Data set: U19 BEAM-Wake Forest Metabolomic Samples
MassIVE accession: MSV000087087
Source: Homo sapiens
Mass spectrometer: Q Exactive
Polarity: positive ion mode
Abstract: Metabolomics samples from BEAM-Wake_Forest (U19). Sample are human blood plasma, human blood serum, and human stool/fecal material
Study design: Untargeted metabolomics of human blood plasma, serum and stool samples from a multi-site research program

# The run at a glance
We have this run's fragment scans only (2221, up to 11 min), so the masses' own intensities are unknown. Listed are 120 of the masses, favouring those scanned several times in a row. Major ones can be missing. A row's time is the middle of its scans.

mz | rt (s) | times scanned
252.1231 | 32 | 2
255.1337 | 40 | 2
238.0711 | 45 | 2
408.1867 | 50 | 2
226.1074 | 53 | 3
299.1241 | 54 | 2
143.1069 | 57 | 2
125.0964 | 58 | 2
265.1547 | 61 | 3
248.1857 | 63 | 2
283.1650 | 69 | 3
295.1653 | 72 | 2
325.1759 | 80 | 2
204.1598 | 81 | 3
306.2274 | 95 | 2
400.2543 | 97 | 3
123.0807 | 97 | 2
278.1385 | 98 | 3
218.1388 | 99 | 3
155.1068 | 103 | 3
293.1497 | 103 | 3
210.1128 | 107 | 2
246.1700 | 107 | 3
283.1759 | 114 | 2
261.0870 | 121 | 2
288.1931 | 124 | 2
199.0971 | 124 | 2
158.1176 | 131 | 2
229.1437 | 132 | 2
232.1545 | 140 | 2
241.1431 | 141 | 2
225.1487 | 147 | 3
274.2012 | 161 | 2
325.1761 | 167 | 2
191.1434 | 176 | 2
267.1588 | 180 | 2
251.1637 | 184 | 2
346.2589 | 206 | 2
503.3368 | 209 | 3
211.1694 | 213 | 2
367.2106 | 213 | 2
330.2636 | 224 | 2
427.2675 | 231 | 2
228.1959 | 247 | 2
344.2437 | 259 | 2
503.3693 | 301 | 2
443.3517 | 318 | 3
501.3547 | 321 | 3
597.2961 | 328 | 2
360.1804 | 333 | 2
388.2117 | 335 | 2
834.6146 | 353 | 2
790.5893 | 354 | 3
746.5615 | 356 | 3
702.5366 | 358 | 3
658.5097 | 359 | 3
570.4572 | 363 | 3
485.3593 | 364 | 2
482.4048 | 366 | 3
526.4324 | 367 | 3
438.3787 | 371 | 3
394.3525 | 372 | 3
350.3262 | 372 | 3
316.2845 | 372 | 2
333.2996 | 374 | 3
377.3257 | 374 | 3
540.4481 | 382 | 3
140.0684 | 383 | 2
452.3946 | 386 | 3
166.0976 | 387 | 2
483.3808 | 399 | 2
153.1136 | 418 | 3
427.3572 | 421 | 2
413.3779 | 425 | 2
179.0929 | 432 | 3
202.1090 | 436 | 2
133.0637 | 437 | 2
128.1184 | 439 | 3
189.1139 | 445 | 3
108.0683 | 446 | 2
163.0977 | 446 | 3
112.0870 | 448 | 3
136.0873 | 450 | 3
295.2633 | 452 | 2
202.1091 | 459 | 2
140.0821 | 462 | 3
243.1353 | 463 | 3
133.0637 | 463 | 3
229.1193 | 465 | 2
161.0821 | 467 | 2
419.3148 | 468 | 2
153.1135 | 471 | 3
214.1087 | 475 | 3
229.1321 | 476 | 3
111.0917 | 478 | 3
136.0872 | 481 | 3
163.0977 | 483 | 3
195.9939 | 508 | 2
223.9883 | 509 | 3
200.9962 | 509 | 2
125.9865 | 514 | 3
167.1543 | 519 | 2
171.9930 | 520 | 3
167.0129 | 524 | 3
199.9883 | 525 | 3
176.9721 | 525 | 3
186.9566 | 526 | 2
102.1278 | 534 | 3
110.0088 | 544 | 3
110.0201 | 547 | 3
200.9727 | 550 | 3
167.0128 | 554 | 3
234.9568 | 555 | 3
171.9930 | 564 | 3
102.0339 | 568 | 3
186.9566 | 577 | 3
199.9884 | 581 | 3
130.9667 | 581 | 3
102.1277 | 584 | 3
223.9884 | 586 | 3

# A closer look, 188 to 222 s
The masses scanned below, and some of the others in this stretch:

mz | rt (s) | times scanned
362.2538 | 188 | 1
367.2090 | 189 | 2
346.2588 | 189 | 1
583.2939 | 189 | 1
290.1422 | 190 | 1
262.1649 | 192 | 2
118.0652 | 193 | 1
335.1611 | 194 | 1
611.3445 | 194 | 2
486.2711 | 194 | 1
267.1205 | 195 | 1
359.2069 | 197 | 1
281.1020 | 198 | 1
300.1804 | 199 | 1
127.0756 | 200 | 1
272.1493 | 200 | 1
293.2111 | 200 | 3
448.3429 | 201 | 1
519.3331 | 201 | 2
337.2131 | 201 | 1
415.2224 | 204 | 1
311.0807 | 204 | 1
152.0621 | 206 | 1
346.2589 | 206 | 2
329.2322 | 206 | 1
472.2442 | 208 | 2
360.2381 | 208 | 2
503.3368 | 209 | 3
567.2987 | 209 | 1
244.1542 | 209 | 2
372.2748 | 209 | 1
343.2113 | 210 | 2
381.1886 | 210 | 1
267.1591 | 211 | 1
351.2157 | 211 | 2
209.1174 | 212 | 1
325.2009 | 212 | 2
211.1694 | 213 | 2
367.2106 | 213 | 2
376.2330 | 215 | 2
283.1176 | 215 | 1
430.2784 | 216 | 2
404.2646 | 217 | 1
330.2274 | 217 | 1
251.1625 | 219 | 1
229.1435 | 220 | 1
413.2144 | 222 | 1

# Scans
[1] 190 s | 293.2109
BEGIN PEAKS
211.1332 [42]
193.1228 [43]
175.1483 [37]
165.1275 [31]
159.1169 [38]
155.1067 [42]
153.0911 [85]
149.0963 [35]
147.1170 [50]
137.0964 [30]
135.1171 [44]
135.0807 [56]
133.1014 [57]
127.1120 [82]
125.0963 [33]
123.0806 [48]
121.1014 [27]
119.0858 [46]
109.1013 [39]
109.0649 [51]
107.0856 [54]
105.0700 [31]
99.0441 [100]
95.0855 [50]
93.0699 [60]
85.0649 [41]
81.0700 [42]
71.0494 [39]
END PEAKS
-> The ion is C18H29O3+. Estimated probability 0.99.
Annotated peaks:
  71.0494 C4H7O+
  81.0700 C6H9+
  85.0649 C5H9O+
  93.0699 C7H9+
  95.0855 C7H11+
  99.0441 C5H7O2+
  105.0700 C8H9+
  107.0856 C8H11+
  109.0649 C7H9O+
  109.1013 C8H13+
  119.0858 C9H11+
  121.1014 C9H13+
  123.0806 C8H11O+
  125.0963 C8H13O+
  127.1120 C8H15O+
  133.1014 C10H13+
  135.0807 C9H11O+
  135.1171 C10H15+
  137.0964 C9H13O+
  147.1170 C11H15+
  149.0963 C10H13O+
  153.0911 C9H13O2+
  155.1067 C9H15O2+
  159.1169 C12H15+
  165.1275 C11H17O+
  175.1483 C13H19+
  193.1228 C12H17O2+
  211.1332 C12H19O3+ (loss of C6H10)

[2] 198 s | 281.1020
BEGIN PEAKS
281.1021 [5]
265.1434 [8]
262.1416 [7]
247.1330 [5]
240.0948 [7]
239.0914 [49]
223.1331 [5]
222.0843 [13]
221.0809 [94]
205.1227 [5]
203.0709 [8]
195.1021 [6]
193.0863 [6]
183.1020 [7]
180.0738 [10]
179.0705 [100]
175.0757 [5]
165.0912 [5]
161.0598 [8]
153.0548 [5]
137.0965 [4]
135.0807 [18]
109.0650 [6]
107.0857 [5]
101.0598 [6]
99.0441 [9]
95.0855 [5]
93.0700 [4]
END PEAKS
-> C14H17O6+; most likely C14H16O6 as [M+H]+. No structure assigned. Estimated probability 0.84.
Annotated peaks:
  93.0700 C7H9+
  95.0855 C7H11+
  99.0441 C5H7O2+
  101.0598 C5H9O2+
  107.0857 C8H11+
  109.0650 C7H9O+
  135.0807 C9H11O+
  137.0965 C9H13O+
  153.0548 C8H9O3+
  161.0598 C10H9O2+
  165.0912 C10H13O2+
  175.0757 C11H11O2+
  179.0705 C10H11O3+
  183.1020 C10H15O3+ (loss of C4H2O3)
  193.0863 C11H13O3+ (loss of C3H4O3)
  195.1021 C11H15O3+ (loss of C3H2O3)
  203.0709 C12H11O3+ (loss of C2H6O3)
  221.0809 C12H13O4+ (loss of C2H4O2)
  239.0914 C12H15O5+ (loss of C2H2O)
  281.1021 precursor

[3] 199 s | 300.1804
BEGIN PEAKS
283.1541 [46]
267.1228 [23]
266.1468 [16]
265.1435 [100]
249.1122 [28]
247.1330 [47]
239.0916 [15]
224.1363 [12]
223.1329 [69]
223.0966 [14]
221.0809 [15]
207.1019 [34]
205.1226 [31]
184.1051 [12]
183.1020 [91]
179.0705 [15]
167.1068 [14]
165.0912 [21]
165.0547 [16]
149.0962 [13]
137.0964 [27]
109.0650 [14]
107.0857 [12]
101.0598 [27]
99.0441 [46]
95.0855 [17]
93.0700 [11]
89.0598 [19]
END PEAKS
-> C15H26NO5+; most likely C15H22O5 as [M+NH4]+. No structure assigned. Estimated probability 0.96.
Annotated peaks:
  89.0598 C4H9O2+
  93.0700 C7H9+
  95.0855 C7H11+
  99.0441 C5H7O2+
  101.0598 C5H9O2+
  107.0857 C8H11+
  109.0650 C7H9O+
  137.0964 C9H13O+
  149.0962 C10H13O+
  165.0547 C9H9O3+
  165.0912 C10H13O2+
  167.1068 C10H15O2+
  183.1020 C10H15O3+
  205.1226 C13H17O2+
  207.1019 C12H15O3+
  223.0966 C12H15O4+
  223.1329 C13H19O3+ (loss of C2H7NO2)
  247.1330 C15H19O3+ (loss of 2 H2O + NH3)
  265.1435 C15H21O4+ (loss of H2O + NH3)
  283.1541 C15H23O5+ (loss of NH3)

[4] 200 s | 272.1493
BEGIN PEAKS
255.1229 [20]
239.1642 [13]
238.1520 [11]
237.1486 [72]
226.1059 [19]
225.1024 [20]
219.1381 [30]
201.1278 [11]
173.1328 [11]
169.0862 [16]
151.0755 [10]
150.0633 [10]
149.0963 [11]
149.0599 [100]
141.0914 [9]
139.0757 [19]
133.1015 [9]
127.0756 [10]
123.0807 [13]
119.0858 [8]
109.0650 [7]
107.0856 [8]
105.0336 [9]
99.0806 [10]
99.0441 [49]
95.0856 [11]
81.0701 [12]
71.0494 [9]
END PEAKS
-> Tentatively 2-[2-(2-hydroxyethoxy)ethoxy]ethyl benzoate, O=C(OCCOCCOCCO)c1ccccc1 (C13H18O5, [M+NH4]+). Estimated probability 0.54.
Annotated peaks:
  71.0494 C4H7O+
  81.0701 C6H9+
  95.0856 C7H11+
  99.0441 C5H7O2+
  99.0806 C6H11O+
  105.0336 C7H5O+
  107.0856 C8H11+
  109.0650 C7H9O+
  119.0858 C9H11+
  123.0807 C8H11O+
  127.0756 C7H11O2+
  133.1015 C10H13+
  139.0757 C8H11O2+
  141.0914 C8H13O2+
  149.0599 C9H9O2+
  149.0963 C10H13O+
  151.0755 C9H11O2+
  169.0862 C9H13O3+
  255.1229 C13H19O5+ (loss of NH3)
Possible structures for C13H18O5 [M+NH4]+ (probability):
  2-[2-(2-hydroxyethoxy)ethoxy]ethyl benzoate, O=C(OCCOCCOCCO)c1ccccc1: 0.54
  something else: 0.46

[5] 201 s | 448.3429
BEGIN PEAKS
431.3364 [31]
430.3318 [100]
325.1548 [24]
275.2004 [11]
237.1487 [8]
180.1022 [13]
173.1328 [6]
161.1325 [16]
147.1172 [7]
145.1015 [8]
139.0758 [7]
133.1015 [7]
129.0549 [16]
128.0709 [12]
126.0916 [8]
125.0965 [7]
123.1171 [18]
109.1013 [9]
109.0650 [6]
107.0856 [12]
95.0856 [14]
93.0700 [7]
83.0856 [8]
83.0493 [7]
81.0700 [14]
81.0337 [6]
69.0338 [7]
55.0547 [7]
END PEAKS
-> Ion formula probably C27H46NO4+. A better scan would help confirm this. Estimated probability 0.84.
Annotated peaks:
  55.0547 C4H7+
  69.0338 C4H5O+
  81.0337 C5H5O+
  81.0700 C6H9+
  83.0493 C5H7O+
  83.0856 C6H11+
  93.0700 C7H9+
  95.0856 C7H11+
  107.0856 C8H11+
  109.0650 C7H9O+
  109.1013 C8H13+
  123.1171 C9H15+
  125.0965 C8H13O+
  126.0916 C7H12NO+
  128.0709 C6H10NO2+
  129.0549 C6H9O3+
  133.1015 C10H13+
  139.0758 C8H11O2+
  145.1015 C11H13+
  147.1172 C11H15+
  161.1325 C12H17+
  173.1328 C13H17+
  180.1022 C10H14NO2+
  237.1487 C14H21O3+
  275.2004 C18H27O2+
  430.3318 C27H44NO3+ (loss of H2O)

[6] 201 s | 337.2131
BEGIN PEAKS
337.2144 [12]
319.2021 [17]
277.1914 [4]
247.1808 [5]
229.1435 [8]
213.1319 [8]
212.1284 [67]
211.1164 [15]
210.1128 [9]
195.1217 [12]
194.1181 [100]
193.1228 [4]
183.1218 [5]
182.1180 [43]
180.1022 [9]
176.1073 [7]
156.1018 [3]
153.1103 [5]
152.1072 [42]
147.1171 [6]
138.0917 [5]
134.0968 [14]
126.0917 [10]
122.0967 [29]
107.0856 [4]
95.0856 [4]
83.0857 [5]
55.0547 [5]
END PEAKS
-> Mass differences fit H2O to 319.2021. Ranked ion formulas (unconfirmed): C18H29N2O4+ 0.66. If right, neutral C18H28N2O4, [M+H]+. Assuming C18H29N2O4+: assigned ions: 319.2021 C18H27N2O3+, 277.1914 C16H25N2O2+, 247.1808 C15H23N2O+, 229.1435 C12H21O4+, 212.1284 C11H18NO3+, 210.1128 C11H16NO3+, 194.1181 C11H16NO2+, 182.1180 C10H16NO2+, 180.1022 C10H14NO2+, 176.1073 C11H14NO+, 152.1072 C9H14NO+, 147.1171 C11H15+, 138.0917 C8H12NO+, 134.0968 C9H12N+, 126.0917 C7H12NO+, 122.0967 C8H12N+, 95.0856 C7H11+, 83.0857 C6H11+, 55.0547 C4H7+. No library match.

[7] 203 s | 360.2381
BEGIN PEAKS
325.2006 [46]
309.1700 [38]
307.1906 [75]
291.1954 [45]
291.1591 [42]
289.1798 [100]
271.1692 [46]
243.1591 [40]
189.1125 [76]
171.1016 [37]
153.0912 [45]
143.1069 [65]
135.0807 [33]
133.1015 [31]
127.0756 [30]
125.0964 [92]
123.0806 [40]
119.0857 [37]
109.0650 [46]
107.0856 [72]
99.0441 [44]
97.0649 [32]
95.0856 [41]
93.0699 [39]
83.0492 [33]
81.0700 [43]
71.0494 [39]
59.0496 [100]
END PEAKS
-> C18H34NO6+; most likely C18H30O6 as [M+NH4]+. No structure assigned. Estimated probability 0.94.
Annotated peaks:
  59.0496 C3H7O+
  71.0494 C4H7O+
  81.0700 C6H9+
  83.0492 C5H7O+
  93.0699 C7H9+
  95.0856 C7H11+
  97.0649 C6H9O+
  99.0441 C5H7O2+
  107.0856 C8H11+
  109.0650 C7H9O+
  119.0857 C9H11+
  123.0806 C8H11O+
  125.0964 C8H13O+
  127.0756 C7H11O2+
  133.1015 C10H13+
  135.0807 C9H11O+
  143.1069 C8H15O2+
  153.0912 C9H13O2+
  171.1016 C9H15O3+
  189.1125 C9H17O4+
  243.1591 C13H23O4+
  271.1692 C18H23O2+
  289.1798 C18H25O3+
  307.1906 C18H27O4+ (loss of 2 H2O + NH3)
  325.2006 C18H29O5+ (loss of H2O + NH3)

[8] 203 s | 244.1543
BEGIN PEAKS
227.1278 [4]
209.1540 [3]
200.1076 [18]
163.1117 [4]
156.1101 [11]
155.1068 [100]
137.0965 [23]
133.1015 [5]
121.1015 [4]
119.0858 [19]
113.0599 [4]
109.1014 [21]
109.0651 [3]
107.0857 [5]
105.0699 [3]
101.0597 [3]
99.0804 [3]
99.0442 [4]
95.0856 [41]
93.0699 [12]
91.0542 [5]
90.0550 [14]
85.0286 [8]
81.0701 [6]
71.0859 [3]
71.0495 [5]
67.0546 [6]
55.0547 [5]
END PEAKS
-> The ion is C12H22NO4+. Estimated probability 1.00.
Annotated peaks:
  55.0547 C4H7+
  67.0546 C5H7+
  71.0495 C4H7O+
  81.0701 C6H9+
  85.0286 C4H5O2+
  90.0550 C3H8NO2+
  91.0542 C7H7+
  93.0699 C7H9+
  95.0856 C7H11+
  99.0442 C5H7O2+
  107.0857 C8H11+
  109.1014 C8H13+
  119.0858 C9H11+
  121.1015 C9H13+
  133.1015 C10H13+
  137.0965 C9H13O+
  155.1068 C9H15O2+ (loss of C3H7NO2)
  163.1117 C11H15O+

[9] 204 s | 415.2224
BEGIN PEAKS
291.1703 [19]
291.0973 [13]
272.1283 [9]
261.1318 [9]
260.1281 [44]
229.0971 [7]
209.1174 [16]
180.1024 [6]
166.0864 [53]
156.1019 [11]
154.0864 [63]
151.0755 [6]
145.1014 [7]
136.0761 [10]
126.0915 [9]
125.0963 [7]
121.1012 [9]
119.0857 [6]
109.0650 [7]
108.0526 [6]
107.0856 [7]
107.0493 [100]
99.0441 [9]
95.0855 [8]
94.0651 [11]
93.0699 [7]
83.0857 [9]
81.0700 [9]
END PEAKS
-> C23H31N2O5+; most likely C23H30N2O5 as [M+H]+. No structure assigned. Estimated probability 0.77.
Annotated peaks:
  81.0700 C6H9+
  83.0857 C6H11+
  93.0699 C7H9+
  94.0651 C6H8N+
  95.0855 C7H11+
  99.0441 C5H7O2+
  107.0493 C7H7O+
  107.0856 C8H11+
  109.0650 C7H9O+
  119.0857 C9H11+
  121.1012 C9H13+
  125.0963 C8H13O+
  126.0915 C7H12NO+
  136.0761 C8H10NO+
  145.1014 C11H13+
  151.0755 C9H11O2+
  154.0864 C8H12NO2+
  156.1019 C8H14NO2+
  166.0864 C9H12NO2+
  180.1024 C10H14NO2+
  209.1174 C12H17O3+
  229.0971 C13H13N2O2+
  260.1281 C15H18NO3+
  272.1283 C16H18NO3+
  291.0973 C14H15N2O5+
  291.1703 C16H23N2O3+

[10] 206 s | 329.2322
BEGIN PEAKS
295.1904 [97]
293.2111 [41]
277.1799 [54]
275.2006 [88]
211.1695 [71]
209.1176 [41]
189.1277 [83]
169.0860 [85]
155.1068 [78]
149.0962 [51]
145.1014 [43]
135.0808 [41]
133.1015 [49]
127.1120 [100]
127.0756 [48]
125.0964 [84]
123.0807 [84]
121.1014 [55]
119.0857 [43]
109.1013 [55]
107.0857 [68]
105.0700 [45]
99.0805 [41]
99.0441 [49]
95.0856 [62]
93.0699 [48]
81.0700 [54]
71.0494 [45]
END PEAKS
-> C18H33O5+; most likely C18H32O5 as [M+H]+. No structure assigned. Estimated probability 0.83.
Annotated peaks:
  71.0494 C4H7O+
  81.0700 C6H9+
  93.0699 C7H9+
  95.0856 C7H11+
  99.0441 C5H7O2+
  99.0805 C6H11O+
  105.0700 C8H9+
  107.0857 C8H11+
  109.1013 C8H13+
  119.0857 C9H11+
  121.1014 C9H13+
  123.0807 C8H11O+
  125.0964 C8H13O+
  127.0756 C7H11O2+
  127.1120 C8H15O+
  133.1015 C10H13+
  135.0808 C9H11O+
  145.1014 C11H13+
  149.0962 C10H13O+
  155.1068 C9H15O2+
  169.0860 C9H13O3+
  211.1695 C13H23O2+
  275.2006 C18H27O2+ (loss of 3 H2O)
  277.1799 C17H25O3+
  293.2111 C18H29O3+ (loss of 2 H2O)
  295.1904 C17H27O4+

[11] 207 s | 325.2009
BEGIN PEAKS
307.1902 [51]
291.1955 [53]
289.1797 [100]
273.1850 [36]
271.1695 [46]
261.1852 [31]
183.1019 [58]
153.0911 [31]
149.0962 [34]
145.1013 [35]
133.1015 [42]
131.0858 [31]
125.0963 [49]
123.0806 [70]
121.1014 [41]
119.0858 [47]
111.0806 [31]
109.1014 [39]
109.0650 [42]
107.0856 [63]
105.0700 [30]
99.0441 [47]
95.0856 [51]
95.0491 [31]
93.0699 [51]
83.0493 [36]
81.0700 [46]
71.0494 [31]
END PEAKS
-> Appears at about the same time as scan 7, and the two masses fit one molecule, C18H30O6, as [M+NH4]+ there and [M+H-H2O]+ here. That would make the ion C18H29O5+.
Annotated peaks:
  71.0494 C4H7O+
  81.0700 C6H9+
  83.0493 C5H7O+
  93.0699 C7H9+
  95.0491 C6H7O+
  95.0856 C7H11+
  99.0441 C5H7O2+
  105.0700 C8H9+
  107.0856 C8H11+
  109.0650 C7H9O+
  109.1014 C8H13+
  111.0806 C7H11O+
  119.0858 C9H11+
  121.1014 C9H13+
  123.0806 C8H11O+
  125.0963 C8H13O+
  131.0858 C10H11+
  133.1015 C10H13+
  145.1013 C11H13+
  149.0962 C10H13O+
  153.0911 C9H13O2+
  183.1019 C10H15O3+
  261.1852 C17H25O2+ (loss of CH2O2 + H2O)
  271.1695 C18H23O2+ (loss of 3 H2O)
  289.1797 C18H25O3+ (loss of 2 H2O)
  307.1902 C18H27O4+ (loss of H2O)

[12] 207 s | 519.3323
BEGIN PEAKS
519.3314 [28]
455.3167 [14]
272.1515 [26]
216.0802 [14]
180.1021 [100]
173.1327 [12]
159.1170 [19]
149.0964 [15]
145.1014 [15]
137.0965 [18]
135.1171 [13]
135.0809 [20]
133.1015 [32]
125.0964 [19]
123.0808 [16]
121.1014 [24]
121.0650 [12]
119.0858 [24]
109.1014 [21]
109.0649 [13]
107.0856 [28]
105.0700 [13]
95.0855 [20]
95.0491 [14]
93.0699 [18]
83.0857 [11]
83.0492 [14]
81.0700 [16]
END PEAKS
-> Ion formula probably C30H47O7+. Estimated probability 0.82.
Annotated peaks:
  81.0700 C6H9+
  83.0492 C5H7O+
  83.0857 C6H11+
  93.0699 C7H9+
  95.0491 C6H7O+
  95.0855 C7H11+
  105.0700 C8H9+
  107.0856 C8H11+
  109.0649 C7H9O+
  109.1014 C8H13+
  119.0858 C9H11+
  121.0650 C8H9O+
  121.1014 C9H13+
  123.0808 C8H11O+
  125.0964 C8H13O+
  133.1015 C10H13+
  135.0809 C9H11O+
  135.1171 C10H15+
  137.0965 C9H13O+
  145.1014 C11H13+
  149.0964 C10H13O+
  159.1170 C12H15+
  173.1327 C13H17+
  455.3167 C29H43O4+ (loss of CH2O2 + H2O)
  519.3314 precursor

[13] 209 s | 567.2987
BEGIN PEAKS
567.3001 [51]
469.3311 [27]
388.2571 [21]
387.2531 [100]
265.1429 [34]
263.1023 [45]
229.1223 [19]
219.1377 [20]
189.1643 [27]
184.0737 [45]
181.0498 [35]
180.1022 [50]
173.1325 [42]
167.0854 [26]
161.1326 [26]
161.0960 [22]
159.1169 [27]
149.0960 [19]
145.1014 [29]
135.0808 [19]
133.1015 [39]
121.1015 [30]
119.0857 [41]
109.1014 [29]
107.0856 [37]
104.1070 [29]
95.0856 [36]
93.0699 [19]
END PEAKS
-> Small ions: 173.1325 C13H17+, 161.1326 C12H17+, 159.1169 C12H15+, 149.0960 C10H13O+, 145.1014 C11H13+, 135.0808 C9H11O+, 133.1015 C10H13+, 121.1015 C9H13+, 119.0857 C9H11+, 109.1014 C8H13+, 107.0856 C8H11+, 104.1070 C5H14NO+, 95.0856 C7H11+, 93.0699 C7H9+. Possible markers: 104.1070 (choline). Formula: undetermined. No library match.

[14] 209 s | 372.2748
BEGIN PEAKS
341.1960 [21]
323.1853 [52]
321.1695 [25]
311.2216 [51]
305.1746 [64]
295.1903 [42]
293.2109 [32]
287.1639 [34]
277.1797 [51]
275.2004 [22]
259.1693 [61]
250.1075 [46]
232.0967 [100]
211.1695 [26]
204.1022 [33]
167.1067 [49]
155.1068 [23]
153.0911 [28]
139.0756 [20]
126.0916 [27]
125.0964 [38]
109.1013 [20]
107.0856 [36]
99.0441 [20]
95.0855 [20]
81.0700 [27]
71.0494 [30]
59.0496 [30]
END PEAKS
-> Ion formula probably C20H38NO5+. Estimated probability 0.61.
Annotated peaks:
  59.0496 C3H7O+
  71.0494 C4H7O+
  81.0700 C6H9+
  95.0855 C7H11+
  99.0441 C5H7O2+
  107.0856 C8H11+
  109.1013 C8H13+
  125.0964 C8H13O+
  126.0916 C7H12NO+
  139.0756 C8H11O2+
  153.0911 C9H13O2+
  155.1068 C9H15O2+
  167.1067 C10H15O2+
  204.1022 C12H14NO2+
  211.1695 C13H23O2+
  259.1693 C17H23O2+
  275.2004 C18H27O2+
  277.1797 C17H25O3+
  293.2109 C18H29O3+
  295.1903 C17H27O4+
  311.2216 C18H31O4+ (loss of C2H7NO)

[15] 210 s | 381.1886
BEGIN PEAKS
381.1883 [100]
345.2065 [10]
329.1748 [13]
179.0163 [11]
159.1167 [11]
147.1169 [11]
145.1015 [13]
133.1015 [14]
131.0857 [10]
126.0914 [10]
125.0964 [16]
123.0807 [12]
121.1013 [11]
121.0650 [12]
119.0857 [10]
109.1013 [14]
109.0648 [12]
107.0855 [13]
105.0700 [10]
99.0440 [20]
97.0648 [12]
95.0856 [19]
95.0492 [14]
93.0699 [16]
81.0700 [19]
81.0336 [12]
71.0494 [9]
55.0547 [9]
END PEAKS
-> Ion formula probably C18H30NaO7+. This ion alone may not settle the call. Estimated probability 0.52.
Annotated peaks:
  55.0547 C4H7+
  71.0494 C4H7O+
  81.0336 C5H5O+
  81.0700 C6H9+
  93.0699 C7H9+
  95.0492 C6H7O+
  95.0856 C7H11+
  97.0648 C6H9O+
  99.0440 C5H7O2+
  105.0700 C8H9+
  107.0855 C8H11+
  109.0648 C7H9O+
  109.1013 C8H13+
  119.0857 C9H11+
  121.0650 C8H9O+
  121.1013 C9H13+
  123.0807 C8H11O+
  125.0964 C8H13O+
  131.0857 C10H11+
  133.1015 C10H13+
  145.1015 C11H13+
  147.1169 C11H15+
  159.1167 C12H15+
  381.1883 precursor

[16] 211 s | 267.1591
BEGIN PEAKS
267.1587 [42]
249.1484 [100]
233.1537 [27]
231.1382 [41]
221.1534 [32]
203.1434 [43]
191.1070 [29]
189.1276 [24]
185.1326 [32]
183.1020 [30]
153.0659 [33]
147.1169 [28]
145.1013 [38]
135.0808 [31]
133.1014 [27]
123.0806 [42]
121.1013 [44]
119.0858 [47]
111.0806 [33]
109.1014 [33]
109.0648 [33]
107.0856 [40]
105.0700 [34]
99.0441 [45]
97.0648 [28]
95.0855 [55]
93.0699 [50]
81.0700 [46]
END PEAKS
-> The ion is C15H23O4+. A better scan would help confirm this. Estimated probability 0.98.
Annotated peaks:
  81.0700 C6H9+
  93.0699 C7H9+
  95.0855 C7H11+
  97.0648 C6H9O+
  99.0441 C5H7O2+
  105.0700 C8H9+
  107.0856 C8H11+
  109.0648 C7H9O+
  109.1014 C8H13+
  111.0806 C7H11O+
  119.0858 C9H11+
  121.1013 C9H13+
  123.0806 C8H11O+
  133.1014 C10H13+
  135.0808 C9H11O+
  145.1013 C11H13+
  147.1169 C11H15+
  183.1020 C10H15O3+ (loss of C5H8O)
  185.1326 C14H17+
  189.1276 C13H17O+ (loss of C2H6O3)
  191.1070 C12H15O2+ (loss of C3H8O2)
  203.1434 C14H19O+ (loss of CH2O2 + H2O)
  221.1534 C14H21O2+ (loss of CH2O2)
  231.1382 C15H19O2+ (loss of 2 H2O)
  249.1484 C15H21O3+ (loss of H2O)
  267.1587 precursor

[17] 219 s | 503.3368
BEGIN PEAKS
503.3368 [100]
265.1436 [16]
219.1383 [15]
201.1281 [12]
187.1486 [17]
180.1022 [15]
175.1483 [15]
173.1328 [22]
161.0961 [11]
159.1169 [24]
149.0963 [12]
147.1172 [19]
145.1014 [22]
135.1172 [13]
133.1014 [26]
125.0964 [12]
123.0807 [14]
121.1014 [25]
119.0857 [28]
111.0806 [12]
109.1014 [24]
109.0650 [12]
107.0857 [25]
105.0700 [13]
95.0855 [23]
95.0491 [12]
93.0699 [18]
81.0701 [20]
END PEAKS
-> The ion is C30H47O6+. Estimated probability 0.99.
Annotated peaks:
  81.0701 C6H9+
  93.0699 C7H9+
  95.0491 C6H7O+
  95.0855 C7H11+
  105.0700 C8H9+
  107.0857 C8H11+
  109.0650 C7H9O+
  109.1014 C8H13+
  111.0806 C7H11O+
  119.0857 C9H11+
  121.1014 C9H13+
  123.0807 C8H11O+
  125.0964 C8H13O+
  133.1014 C10H13+
  135.1172 C10H15+
  145.1014 C11H13+
  147.1172 C11H15+
  149.0963 C10H13O+
  159.1169 C12H15+
  161.0961 C11H13O+
  173.1328 C13H17+
  175.1483 C13H19+
  187.1486 C14H19+
  201.1281 C14H17O+
  219.1383 C14H19O2+
  265.1436 C15H21O4+
  503.3368 precursor

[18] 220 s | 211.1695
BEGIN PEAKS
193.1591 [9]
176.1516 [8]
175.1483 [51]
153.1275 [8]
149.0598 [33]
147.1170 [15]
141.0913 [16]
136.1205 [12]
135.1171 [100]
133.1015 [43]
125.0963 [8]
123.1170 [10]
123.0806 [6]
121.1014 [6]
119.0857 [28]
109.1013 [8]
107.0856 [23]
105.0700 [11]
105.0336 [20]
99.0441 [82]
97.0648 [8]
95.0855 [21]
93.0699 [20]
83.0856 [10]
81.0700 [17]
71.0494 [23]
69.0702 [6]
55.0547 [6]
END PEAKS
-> C13H23O2+; most likely C13H22O2 as [M+H]+. No structure assigned. Estimated probability 0.94.
Annotated peaks:
  55.0547 C4H7+
  69.0702 C5H9+
  71.0494 C4H7O+
  81.0700 C6H9+
  83.0856 C6H11+
  93.0699 C7H9+
  95.0855 C7H11+
  97.0648 C6H9O+
  99.0441 C5H7O2+
  105.0700 C8H9+
  107.0856 C8H11+
  109.1013 C8H13+
  121.1014 C9H13+ (loss of C4H10O2)
  123.0806 C8H11O+ (loss of C5H12O)
  123.1170 C9H15+ (loss of C4H8O2)
  125.0963 C8H13O+ (loss of C5H10O)
  133.1015 C10H13+
  135.1171 C10H15+ (loss of C3H8O2)
  141.0913 C8H13O2+ (loss of C5H10)
  147.1170 C11H15+
  153.1275 C10H17O+ (loss of C3H6O)
  175.1483 C13H19+ (loss of 2 H2O)
  193.1591 C13H21O+ (loss of H2O)

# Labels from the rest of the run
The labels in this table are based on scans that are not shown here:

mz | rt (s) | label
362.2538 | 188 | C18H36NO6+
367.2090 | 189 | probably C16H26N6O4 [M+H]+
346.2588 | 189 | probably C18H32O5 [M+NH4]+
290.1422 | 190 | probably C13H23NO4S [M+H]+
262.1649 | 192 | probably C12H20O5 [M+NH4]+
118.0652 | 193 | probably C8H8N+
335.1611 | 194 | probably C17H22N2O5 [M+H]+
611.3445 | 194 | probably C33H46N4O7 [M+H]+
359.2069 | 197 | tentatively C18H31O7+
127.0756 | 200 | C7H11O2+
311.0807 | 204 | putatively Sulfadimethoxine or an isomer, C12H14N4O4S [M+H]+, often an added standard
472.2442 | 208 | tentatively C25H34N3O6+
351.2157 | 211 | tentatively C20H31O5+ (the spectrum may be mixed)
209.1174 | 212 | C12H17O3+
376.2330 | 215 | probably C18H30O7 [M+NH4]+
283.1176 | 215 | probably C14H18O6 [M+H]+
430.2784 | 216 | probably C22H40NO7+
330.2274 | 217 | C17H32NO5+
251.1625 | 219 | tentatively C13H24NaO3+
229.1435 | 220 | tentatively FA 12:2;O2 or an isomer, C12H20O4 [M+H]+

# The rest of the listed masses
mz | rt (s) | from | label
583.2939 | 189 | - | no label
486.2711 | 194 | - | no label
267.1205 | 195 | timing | probably [M+Na]+ of the molecule that gives 262.1649 (C12H20O5)
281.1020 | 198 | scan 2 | probably C14H16O6 [M+H]+
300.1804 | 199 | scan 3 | probably C15H22O5 [M+NH4]+
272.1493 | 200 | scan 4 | tentatively 2-[2-(2-hydroxyethoxy)ethoxy]ethyl benzoate, C13H18O5 [M+NH4]+, usually a lab contaminant
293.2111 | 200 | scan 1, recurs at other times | C18H29O3+ (perhaps background, or a peak's tail)
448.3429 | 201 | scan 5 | tentatively C27H46NO4+
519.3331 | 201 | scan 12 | tentatively C30H47O7+
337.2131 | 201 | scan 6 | no label
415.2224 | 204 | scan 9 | probably C23H30N2O5 [M+H]+
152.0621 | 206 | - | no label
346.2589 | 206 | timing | probably [M+NH4]+ of the molecule that gives 329.2322 (C18H32O5)
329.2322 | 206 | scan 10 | probably C18H32O5 [M+H]+
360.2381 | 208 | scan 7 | probably C18H30O6 [M+NH4]+
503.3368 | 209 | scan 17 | C30H47O6+
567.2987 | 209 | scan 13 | no label
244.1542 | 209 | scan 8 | C12H22NO4+
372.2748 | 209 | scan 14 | tentatively C20H38NO5+
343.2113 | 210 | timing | probably [M+H]+ of the molecule that gives 360.2381 (C18H30O6)
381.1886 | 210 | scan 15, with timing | probably [M+Na]+ of the molecule that gives 376.2330 (C18H30O7)
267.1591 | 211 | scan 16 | probably C15H23O4+
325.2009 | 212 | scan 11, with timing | probably [M+H-H2O]+ of the molecule that gives 360.2381 (C18H30O6)
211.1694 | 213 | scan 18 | probably C13H22O2 [M+H]+
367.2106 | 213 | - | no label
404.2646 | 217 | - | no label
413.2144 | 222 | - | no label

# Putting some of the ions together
- At 192 s, 2 masses probably come from one molecule, C12H20O5: 262.1649 [M+NH4]+ and 267.1205 [M+Na]+.
- At 206 s, 2 masses probably come from one molecule, C18H32O5: 329.2322 [M+H]+ and 346.2589 [M+NH4]+.
- At 208 s, 3 masses probably come from one molecule, C18H30O6: 360.2381 [M+NH4]+, 343.2113 [M+H]+ and 325.2009 [M+H-H2O]+.
- At 215 s, 2 masses probably come from one molecule, C18H30O7: 376.2330 [M+NH4]+ and 381.1886 [M+Na]+.